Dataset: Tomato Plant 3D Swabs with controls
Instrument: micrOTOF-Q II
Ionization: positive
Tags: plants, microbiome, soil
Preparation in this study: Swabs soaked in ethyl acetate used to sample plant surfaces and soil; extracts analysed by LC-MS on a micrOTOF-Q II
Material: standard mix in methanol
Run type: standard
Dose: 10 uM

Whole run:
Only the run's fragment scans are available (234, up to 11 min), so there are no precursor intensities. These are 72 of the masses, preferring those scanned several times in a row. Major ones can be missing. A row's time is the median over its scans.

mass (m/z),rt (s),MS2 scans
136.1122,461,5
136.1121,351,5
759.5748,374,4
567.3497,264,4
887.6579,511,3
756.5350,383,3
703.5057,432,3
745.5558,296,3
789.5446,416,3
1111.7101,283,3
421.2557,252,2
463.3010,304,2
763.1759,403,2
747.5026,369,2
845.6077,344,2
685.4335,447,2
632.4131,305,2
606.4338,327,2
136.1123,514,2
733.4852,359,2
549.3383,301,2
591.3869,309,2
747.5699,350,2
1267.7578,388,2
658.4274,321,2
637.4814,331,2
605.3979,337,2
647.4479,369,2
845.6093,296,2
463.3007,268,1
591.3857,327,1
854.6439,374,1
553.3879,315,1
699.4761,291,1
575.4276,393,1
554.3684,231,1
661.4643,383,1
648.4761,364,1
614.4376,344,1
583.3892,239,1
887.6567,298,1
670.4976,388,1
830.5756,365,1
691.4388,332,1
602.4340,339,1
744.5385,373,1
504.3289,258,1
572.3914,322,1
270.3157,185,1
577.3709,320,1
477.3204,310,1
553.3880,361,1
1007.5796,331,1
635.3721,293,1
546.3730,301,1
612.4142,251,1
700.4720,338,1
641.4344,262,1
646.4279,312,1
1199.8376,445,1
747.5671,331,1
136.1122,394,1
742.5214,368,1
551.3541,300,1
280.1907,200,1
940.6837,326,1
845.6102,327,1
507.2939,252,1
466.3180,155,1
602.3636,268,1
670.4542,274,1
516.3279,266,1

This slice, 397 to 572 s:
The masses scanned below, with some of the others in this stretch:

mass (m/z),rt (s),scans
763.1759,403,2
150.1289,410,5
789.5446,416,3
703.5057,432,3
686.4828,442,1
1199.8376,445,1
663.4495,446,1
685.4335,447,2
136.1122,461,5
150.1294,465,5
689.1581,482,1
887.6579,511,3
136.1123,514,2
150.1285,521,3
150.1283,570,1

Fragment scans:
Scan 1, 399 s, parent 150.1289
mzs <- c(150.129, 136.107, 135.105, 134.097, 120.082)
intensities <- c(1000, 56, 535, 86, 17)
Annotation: Tentative composition C10H16N+. Confidence 0.90.
Peak formulas, by exact mass:
  134.097 C9H12N+ (CH4 lost)
  150.129 C10H16N+ precursor

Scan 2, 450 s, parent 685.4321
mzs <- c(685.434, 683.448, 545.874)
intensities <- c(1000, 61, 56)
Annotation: Ion formula C42H63NaO4P+; adduct and structure open. Another ion of the same compound would help confirm this.

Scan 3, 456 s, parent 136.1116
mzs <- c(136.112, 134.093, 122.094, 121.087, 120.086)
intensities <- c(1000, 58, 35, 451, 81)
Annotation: Ion formula C9H14N+; adduct and structure open.

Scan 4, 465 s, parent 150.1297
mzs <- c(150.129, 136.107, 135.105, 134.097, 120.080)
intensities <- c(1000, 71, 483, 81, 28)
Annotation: Tentative composition C10H16N+. Confidence 0.90.
Peak formulas, by exact mass:
  120.080 C8H10N+ (C2H6 lost)
  134.097 C9H12N+ (CH4 lost)
  150.129 C10H16N+ precursor

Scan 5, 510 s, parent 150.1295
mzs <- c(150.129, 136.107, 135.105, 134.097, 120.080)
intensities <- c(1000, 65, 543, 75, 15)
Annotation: Tentative composition C10H16N+. Confidence 0.90.
Peak formulas, by exact mass:
  134.097 C9H12N+ (CH4 lost)
  150.129 C10H16N+ precursor

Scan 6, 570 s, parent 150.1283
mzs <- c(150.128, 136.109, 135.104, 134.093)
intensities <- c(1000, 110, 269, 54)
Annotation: Tentative composition C10H16N+. This scan alone may not settle the call. Confidence 0.80.

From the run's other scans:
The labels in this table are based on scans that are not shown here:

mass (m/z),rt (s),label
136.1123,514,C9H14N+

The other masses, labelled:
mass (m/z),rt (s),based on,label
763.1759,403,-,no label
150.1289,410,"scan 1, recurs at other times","tentatively C10H16N+ (perhaps background, or a peak's tail)"
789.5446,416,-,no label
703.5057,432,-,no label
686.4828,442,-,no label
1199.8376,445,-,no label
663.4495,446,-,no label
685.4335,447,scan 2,probably C42H63NaO4P+
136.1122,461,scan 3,probably C9H14N+
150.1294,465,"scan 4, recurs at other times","tentatively C10H16N+ (perhaps background, or a peak's tail)"
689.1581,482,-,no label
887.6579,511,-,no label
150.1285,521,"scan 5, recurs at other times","tentatively C10H16N+ (perhaps background, or a peak's tail)"
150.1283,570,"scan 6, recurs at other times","tentatively C10H16N+ (perhaps background, or a peak's tail)"